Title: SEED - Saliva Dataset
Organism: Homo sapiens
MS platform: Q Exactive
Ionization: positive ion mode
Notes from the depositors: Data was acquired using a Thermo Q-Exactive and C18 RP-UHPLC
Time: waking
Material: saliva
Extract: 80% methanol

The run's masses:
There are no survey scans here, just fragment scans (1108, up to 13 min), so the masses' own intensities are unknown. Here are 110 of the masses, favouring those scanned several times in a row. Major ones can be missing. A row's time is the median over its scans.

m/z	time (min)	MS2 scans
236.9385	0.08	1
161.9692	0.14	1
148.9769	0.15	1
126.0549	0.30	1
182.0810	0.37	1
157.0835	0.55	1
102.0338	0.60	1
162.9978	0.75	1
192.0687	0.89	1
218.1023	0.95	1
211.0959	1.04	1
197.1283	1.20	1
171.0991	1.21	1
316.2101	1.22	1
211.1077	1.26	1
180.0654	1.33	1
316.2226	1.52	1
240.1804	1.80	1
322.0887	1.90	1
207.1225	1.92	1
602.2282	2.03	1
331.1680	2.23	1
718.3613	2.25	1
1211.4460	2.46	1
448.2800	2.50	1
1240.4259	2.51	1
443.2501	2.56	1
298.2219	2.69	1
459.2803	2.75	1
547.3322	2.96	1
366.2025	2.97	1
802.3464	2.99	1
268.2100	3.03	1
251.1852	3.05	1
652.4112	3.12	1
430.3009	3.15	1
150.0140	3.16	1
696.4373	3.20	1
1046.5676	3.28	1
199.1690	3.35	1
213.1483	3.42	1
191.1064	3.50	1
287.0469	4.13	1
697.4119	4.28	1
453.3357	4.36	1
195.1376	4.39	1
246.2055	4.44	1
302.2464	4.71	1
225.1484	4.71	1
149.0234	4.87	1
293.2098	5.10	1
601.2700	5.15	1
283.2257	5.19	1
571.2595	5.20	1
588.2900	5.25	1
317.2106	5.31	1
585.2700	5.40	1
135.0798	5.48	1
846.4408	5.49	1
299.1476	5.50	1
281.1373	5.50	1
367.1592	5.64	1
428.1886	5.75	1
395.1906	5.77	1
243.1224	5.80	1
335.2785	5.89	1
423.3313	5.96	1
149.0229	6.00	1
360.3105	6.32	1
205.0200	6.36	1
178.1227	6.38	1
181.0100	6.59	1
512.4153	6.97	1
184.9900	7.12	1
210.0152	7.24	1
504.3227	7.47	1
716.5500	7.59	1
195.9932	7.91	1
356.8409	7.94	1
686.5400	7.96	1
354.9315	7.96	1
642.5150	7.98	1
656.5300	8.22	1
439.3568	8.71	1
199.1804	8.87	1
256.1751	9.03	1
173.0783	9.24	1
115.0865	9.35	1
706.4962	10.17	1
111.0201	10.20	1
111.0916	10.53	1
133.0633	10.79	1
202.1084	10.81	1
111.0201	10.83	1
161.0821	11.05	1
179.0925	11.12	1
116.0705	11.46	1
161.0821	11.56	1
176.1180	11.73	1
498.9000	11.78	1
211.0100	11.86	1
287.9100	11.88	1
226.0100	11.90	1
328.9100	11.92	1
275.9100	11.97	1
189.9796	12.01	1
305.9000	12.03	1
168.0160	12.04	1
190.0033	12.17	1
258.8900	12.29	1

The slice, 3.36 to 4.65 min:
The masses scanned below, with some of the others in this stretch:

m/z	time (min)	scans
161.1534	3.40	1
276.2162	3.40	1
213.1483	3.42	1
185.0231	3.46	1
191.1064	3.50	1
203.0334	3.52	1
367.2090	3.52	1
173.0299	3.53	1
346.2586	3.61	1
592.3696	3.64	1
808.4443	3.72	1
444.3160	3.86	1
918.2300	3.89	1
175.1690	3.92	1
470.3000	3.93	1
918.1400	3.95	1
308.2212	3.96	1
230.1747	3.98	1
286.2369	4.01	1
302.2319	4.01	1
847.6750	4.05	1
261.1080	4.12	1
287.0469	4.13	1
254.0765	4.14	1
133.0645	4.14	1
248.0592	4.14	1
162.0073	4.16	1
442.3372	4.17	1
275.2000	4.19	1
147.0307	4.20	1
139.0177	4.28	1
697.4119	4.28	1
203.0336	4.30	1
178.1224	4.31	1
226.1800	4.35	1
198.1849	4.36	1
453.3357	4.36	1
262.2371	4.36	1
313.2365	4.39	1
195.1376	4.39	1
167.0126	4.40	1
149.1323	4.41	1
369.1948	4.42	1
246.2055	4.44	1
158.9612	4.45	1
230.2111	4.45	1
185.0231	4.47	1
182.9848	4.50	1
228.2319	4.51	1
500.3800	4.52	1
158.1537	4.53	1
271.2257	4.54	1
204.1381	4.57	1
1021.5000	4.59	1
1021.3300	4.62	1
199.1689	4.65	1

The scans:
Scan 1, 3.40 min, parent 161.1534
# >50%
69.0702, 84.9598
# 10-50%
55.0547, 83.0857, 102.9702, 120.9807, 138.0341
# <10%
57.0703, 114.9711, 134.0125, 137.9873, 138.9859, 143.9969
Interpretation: Likely formula C9H20O2 ([M+H]+, ion C9H21O2+). Much of the strong signal is not assigned to this ion.

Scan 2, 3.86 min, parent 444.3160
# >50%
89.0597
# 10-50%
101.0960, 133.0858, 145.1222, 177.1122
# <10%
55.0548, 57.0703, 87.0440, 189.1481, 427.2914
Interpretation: [M+NH4]+ of C20H42O9; best candidate, uncertain: CCCCOCCOCCOCCOCCOCCOCCOCCOCCO. Confidence 0.64. Class: Organooxygen compounds.
Structure candidates for C20H42O9 [M+NH4]+, most likely first:
- 64% CCCCOCCOCCOCCOCCOCCOCCOCCOCCO
- 36% not listed
Peak formulas, by exact mass:
- 427.2914 C20H43O9+ loss of NH3
- 189.1481 C10H21O3+
- 177.1122 C8H17O4+
- 145.1222 C8H17O2+
- 133.0858 C6H13O3+
- 101.0960 C6H13O+
- 89.0597 C4H9O2+
- 87.0440 C4H7O2+
- 57.0703 C4H9+
- 55.0548 C4H7+

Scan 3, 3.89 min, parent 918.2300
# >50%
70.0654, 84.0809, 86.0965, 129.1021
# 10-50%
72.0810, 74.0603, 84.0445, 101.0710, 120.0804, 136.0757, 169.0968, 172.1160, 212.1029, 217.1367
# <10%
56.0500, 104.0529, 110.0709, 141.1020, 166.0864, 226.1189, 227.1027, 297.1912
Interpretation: Small ions: 136.0757 C8H10NO+, 129.1021 C6H13N2O+, 120.0804 C8H10N+, 101.0710 C4H9N2O+, 86.0965 C5H12N+, 84.0809 C5H10N+, 84.0445 C4H6NO+, 74.0603 C3H8NO+, 72.0810 C4H10N+, 70.0654 C4H8N+, 56.0500 C3H6N+. Commonly read as 136.0757 (tyrosine immonium), 86.0965 (leucine or isoleucine immonium), 84.0809 (lysine or pipecolate immonium), though other structures fit.

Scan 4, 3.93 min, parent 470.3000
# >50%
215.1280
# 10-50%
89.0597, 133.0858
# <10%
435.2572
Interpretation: Ranked ion formulas (unconfirmed): C23H46NNaO5P+, score 0.19. Small ions: 133.0858 C6H13O3+, 89.0597 C4H9O2+. Commonly read as 133.0858 (polyethylene glycol unit), 89.0597 (polyethylene glycol unit), though other structures fit.

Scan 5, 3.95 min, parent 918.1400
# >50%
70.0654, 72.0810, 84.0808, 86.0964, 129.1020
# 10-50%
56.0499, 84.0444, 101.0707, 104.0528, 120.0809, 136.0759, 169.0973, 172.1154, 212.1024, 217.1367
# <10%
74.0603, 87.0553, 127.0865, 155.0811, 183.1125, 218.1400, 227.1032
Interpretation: Small ions: 169.0973 C8H13N2O2+, 136.0759 C8H10NO+, 129.1020 C6H13N2O+, 120.0809 C8H10N+, 101.0707 C4H9N2O+, 87.0553 C3H7N2O+, 86.0964 C5H12N+, 84.0808 C5H10N+, 84.0444 C4H6NO+, 74.0603 C3H8NO+, 72.0810 C4H10N+, 70.0654 C4H8N+, 56.0499 C3H6N+. Commonly read as 136.0759 (tyrosine immonium), 86.0964 (leucine or isoleucine immonium), 84.0808 (lysine or pipecolate immonium), though other structures fit.

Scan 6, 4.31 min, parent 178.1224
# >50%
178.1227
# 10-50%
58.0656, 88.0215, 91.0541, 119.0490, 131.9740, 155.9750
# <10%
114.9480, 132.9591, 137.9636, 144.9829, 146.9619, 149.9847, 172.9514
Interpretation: Ion formula C11H16NO+; adduct and structure open.

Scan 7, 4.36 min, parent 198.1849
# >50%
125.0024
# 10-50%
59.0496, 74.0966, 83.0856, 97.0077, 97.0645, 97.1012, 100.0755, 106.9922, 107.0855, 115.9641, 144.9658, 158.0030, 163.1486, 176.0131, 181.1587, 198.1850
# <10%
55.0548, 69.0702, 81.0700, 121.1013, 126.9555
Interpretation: Ion formula probably C12H24NO+.

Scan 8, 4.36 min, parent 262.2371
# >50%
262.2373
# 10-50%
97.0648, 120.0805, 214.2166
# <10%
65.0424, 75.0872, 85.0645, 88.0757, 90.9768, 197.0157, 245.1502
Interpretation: Ion formula probably C14H32NO3+. This scan alone may not settle the call. Confidence 0.77.
Peak formulas, by exact mass:
- 262.2373 C14H32NO3+ (precursor)
- 214.2166 C13H28NO+ loss of CH4O2
- 97.0648 C6H9O+
- 88.0757 C4H10NO+ loss of C10H22O2
- 85.0645 C5H9O+

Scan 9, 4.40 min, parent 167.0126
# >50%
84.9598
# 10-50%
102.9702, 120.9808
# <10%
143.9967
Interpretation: Reads as inorganic or metal-containing ion. Confidence 0.80.

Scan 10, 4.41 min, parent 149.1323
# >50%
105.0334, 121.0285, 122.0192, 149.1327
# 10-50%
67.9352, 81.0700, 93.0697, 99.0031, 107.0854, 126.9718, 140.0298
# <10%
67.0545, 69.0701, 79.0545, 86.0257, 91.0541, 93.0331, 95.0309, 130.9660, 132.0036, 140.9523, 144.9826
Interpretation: Ion formula probably C11H17+.

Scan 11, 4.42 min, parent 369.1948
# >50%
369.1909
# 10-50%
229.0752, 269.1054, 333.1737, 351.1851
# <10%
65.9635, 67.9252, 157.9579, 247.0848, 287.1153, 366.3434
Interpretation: Ranked ion formulas (unconfirmed): C16H35O5P2+, score 0.53; C17H29N4O3S+, score 0.17. Top candidate: [M+H]+ of C16H34O5P2. Assuming C16H35O5P2+: assigned ions: 351.1851 C16H33O4P2+, 333.1737 C16H31O3P2+, 269.1054 C10H23O4P2+, 247.0848 C7H21O5P2+, 229.0752 C7H19O4P2+. Mass differences fit H2O to 351.1851, 2 H2O to 333.1737.

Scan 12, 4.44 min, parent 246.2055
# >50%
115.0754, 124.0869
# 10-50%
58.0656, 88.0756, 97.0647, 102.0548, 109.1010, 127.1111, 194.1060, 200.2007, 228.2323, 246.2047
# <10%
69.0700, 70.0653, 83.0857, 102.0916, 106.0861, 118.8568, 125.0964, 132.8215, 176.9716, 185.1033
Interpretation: Tentatively CCCCCCCCCNC(C(=O)O)C(C)O or a related isomer (C13H27NO3, [M+H]+). Confidence 0.57.
Structure candidates for C13H27NO3 [M+H]+, most likely first:
- 33% CCCCCCCCCNC(C(=O)O)C(C)O
- 16% CCCCCCCC(C)NC(C(=O)O)C(C)O
- 51% not listed
Peak formulas, by exact mass:
- 246.2047 C13H28NO3+ (precursor)
- 200.2007 C12H26NO+ loss of CH2O2
- 127.1111 C8H15O+ loss of C5H13NO2
- 125.0964 C8H13O+
- 115.0754 C6H11O2+ loss of C7H17NO
- 109.1010 C8H13+
- 106.0861 C4H12NO2+ loss of C9H16O
- 102.0916 C5H12NO+ loss of C8H16O2
- 102.0548 C4H8NO2+ loss of C9H20O
- 97.0647 C6H9O+
- 88.0756 C4H10NO+ loss of C9H18O2
- 83.0857 C6H11+ loss of C7H17NO3
- 70.0653 C4H8N+ loss of C9H20O3
- 69.0700 C5H9+ loss of C8H19NO3
- 58.0656 C3H8N+ loss of C10H20O3

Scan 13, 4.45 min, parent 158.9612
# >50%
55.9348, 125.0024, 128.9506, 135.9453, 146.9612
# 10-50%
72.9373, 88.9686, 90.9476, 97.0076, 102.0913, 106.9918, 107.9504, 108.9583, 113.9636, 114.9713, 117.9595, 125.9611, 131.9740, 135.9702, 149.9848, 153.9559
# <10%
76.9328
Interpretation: Reads as inorganic or metal-containing ion. Confidence 0.80.

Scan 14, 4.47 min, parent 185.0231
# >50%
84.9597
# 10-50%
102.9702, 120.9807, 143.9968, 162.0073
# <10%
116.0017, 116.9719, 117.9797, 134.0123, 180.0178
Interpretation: Reads as calcium adduct ion (CaC5H9N2O3+). Confidence 0.93.

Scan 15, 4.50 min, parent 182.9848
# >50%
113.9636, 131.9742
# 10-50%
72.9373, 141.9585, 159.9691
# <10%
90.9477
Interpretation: Reads as inorganic or metal-containing ion. Confidence 0.80.

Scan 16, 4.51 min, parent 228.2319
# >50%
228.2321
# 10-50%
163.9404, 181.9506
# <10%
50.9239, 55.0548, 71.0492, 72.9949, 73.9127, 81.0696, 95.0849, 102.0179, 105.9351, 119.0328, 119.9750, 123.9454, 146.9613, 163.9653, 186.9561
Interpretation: Reads as inorganic or metal-containing ion. This scan alone may not settle the call. Confidence 0.78.

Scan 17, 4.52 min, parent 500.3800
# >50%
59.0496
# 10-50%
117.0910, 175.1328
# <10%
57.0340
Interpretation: [M+NH4]+ of C24H50O9, probably PPG (8), CC(O)COC(C)COC(C)COC(C)COC(C)COC(C)COC(C)COC(C)CO. Confidence 0.72. Class: Organooxygen compounds.
Structure candidates for C24H50O9 [M+NH4]+, most likely first:
- 72% PPG (8), CC(O)COC(C)COC(C)COC(C)COC(C)COC(C)COC(C)COC(C)CO
- 6% CC(O)COC(C)COC(C)COC(C)COCC(C)OCC(C)OCC(C)OCC(C)O
- 22% not listed
Peak formulas, by exact mass:
- 175.1328 C9H19O3+
- 117.0910 C6H13O2+
- 59.0496 C3H7O+
- 57.0340 C3H5O+

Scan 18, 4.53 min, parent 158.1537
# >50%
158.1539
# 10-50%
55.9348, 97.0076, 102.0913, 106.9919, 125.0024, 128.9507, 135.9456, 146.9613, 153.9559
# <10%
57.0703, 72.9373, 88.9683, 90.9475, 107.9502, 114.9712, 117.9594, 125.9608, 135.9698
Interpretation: Likely formula C9H19NO ([M+H]+, ion C9H20NO+). Much of the strong signal is not assigned to this ion.

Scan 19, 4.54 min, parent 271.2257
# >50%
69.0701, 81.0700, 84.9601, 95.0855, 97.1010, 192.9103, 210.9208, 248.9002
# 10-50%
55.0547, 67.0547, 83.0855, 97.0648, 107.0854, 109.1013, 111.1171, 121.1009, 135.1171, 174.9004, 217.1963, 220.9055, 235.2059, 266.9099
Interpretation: Ion formula probably C16H31O3+. Confidence 0.50.
Peak formulas, by exact mass:
- 235.2059 C16H27O+ loss of 2 H2O
- 135.1171 C10H15+
- 121.1009 C9H13+
- 111.1171 C8H15+ loss of C8H16O3
- 109.1013 C8H13+ loss of C8H18O3
- 107.0854 C8H11+
- 97.1010 C7H13+ loss of C9H18O3
- 97.0648 C6H9O+ loss of C10H22O2
- 95.0855 C7H11+ loss of C9H20O3
- 83.0855 C6H11+ loss of C10H20O3
- 81.0700 C6H9+ loss of C10H22O3
- 69.0701 C5H9+
- 67.0547 C5H7+
- 55.0547 C4H7+

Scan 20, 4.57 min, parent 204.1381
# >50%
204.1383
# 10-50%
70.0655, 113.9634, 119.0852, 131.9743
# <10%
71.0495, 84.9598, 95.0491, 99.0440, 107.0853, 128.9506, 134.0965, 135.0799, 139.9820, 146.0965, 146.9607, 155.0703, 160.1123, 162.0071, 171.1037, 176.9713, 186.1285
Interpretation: Ion formula probably C13H18NO+. Confidence 0.52.
Peak formulas, by exact mass:
- 204.1383 C13H18NO+ (precursor)
- 186.1285 C13H16N+ loss of H2O
- 171.1037 C12H13N+•
- 160.1123 C11H14N+ loss of C2H4O
- 146.0965 C10H12N+ loss of C3H6O
- 135.0799 C9H11O+ loss of C4H7N
- 134.0965 C9H12N+ loss of C4H6O
- 119.0852 C9H11+ loss of C4H7NO
- 107.0853 C8H11+ loss of C5H7NO
- 95.0491 C6H7O+ loss of C7H11N
- 71.0495 C4H7O+ loss of C9H11N
- 70.0655 C4H8N+ loss of C9H10O

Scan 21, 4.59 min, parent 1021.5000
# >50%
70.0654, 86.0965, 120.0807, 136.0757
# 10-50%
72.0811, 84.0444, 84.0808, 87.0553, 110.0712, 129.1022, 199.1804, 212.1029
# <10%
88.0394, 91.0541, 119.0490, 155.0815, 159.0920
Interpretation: Small ions: 159.0920 C10H11N2+, 155.0815 C7H11N2O2+, 136.0757 C8H10NO+, 129.1022 C6H13N2O+, 120.0807 C8H10N+, 110.0712 C5H8N3+, 91.0541 C7H7+, 87.0553 C3H7N2O+, 86.0965 C5H12N+, 84.0808 C5H10N+, 84.0444 C4H6NO+, 72.0811 C4H10N+, 70.0654 C4H8N+. Commonly read as 136.0757 (tyrosine immonium), 120.0807 (phenylalanine immonium), 110.0712 (histidine immonium), though other structures fit.

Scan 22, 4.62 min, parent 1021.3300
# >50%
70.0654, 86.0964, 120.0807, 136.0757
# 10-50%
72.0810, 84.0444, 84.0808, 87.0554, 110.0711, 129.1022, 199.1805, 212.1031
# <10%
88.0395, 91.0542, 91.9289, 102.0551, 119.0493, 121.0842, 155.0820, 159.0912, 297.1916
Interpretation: Small ions: 159.0912 C10H11N2+, 155.0820 C7H11N2O2+, 136.0757 C8H10NO+, 129.1022 C6H13N2O+, 120.0807 C8H10N+, 110.0711 C5H8N3+, 102.0551 C4H8NO2+, 91.0542 C7H7+, 87.0554 C3H7N2O+, 86.0964 C5H12N+, 84.0808 C5H10N+, 84.0444 C4H6NO+, 72.0810 C4H10N+, 70.0654 C4H8N+. Commonly read as 136.0757 (tyrosine immonium), 120.0807 (phenylalanine immonium), 110.0711 (histidine immonium), though other structures fit.

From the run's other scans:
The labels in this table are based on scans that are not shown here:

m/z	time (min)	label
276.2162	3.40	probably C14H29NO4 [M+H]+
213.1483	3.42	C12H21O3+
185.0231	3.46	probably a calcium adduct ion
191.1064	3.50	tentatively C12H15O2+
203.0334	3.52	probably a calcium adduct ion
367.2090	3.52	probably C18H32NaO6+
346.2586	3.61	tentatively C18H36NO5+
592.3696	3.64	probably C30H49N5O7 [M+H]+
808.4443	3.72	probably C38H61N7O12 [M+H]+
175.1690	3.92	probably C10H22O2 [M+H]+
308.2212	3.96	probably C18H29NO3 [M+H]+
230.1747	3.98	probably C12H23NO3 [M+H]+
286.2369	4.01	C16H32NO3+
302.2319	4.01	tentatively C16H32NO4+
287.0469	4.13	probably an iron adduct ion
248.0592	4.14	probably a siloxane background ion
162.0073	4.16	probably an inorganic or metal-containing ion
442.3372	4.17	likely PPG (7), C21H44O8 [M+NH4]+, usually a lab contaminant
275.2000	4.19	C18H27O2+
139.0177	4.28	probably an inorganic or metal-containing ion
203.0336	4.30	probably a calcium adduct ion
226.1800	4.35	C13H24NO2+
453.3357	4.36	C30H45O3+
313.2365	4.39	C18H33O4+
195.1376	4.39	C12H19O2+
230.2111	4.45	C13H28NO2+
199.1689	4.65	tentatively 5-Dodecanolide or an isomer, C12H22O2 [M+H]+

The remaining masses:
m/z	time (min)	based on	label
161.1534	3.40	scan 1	probably C9H20O2 [M+H]+ (the spectrum may be mixed)
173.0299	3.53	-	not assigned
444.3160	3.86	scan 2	tentatively CCCCOCCOCCOCCOCCOCCOCCOCCOCCO, C20H42O9 [M+NH4]+, usually a lab contaminant
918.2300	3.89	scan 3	not assigned
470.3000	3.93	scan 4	not assigned
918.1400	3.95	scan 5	not assigned
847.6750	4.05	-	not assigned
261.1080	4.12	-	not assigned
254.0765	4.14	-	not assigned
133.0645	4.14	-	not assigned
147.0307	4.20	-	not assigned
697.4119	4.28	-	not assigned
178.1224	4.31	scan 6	probably C11H16NO+
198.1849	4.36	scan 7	tentatively C12H24NO+
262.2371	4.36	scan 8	tentatively C14H32NO3+
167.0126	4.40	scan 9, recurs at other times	probably an inorganic or metal-containing ion (perhaps background, or a peak's tail)
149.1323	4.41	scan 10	tentatively C11H17+
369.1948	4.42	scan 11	not assigned
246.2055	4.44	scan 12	tentatively CCCCCCCCCNC(C(=O)O)C(C)O or an isomer, C13H27NO3 [M+H]+
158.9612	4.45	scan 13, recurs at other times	probably an inorganic or metal-containing ion (perhaps background, or a peak's tail)
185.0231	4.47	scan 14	probably a calcium adduct ion
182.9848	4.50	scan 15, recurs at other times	probably an inorganic or metal-containing ion (perhaps background, or a peak's tail)
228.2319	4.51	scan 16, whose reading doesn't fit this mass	not assigned
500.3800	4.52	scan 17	likely PPG (8), C24H50O9 [M+NH4]+, usually a lab contaminant
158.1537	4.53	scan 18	probably C9H19NO [M+H]+ (the spectrum may be mixed)
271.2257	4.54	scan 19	tentatively C16H31O3+
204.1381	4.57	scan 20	tentatively C13H18NO+
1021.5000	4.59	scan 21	not assigned
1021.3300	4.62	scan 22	not assigned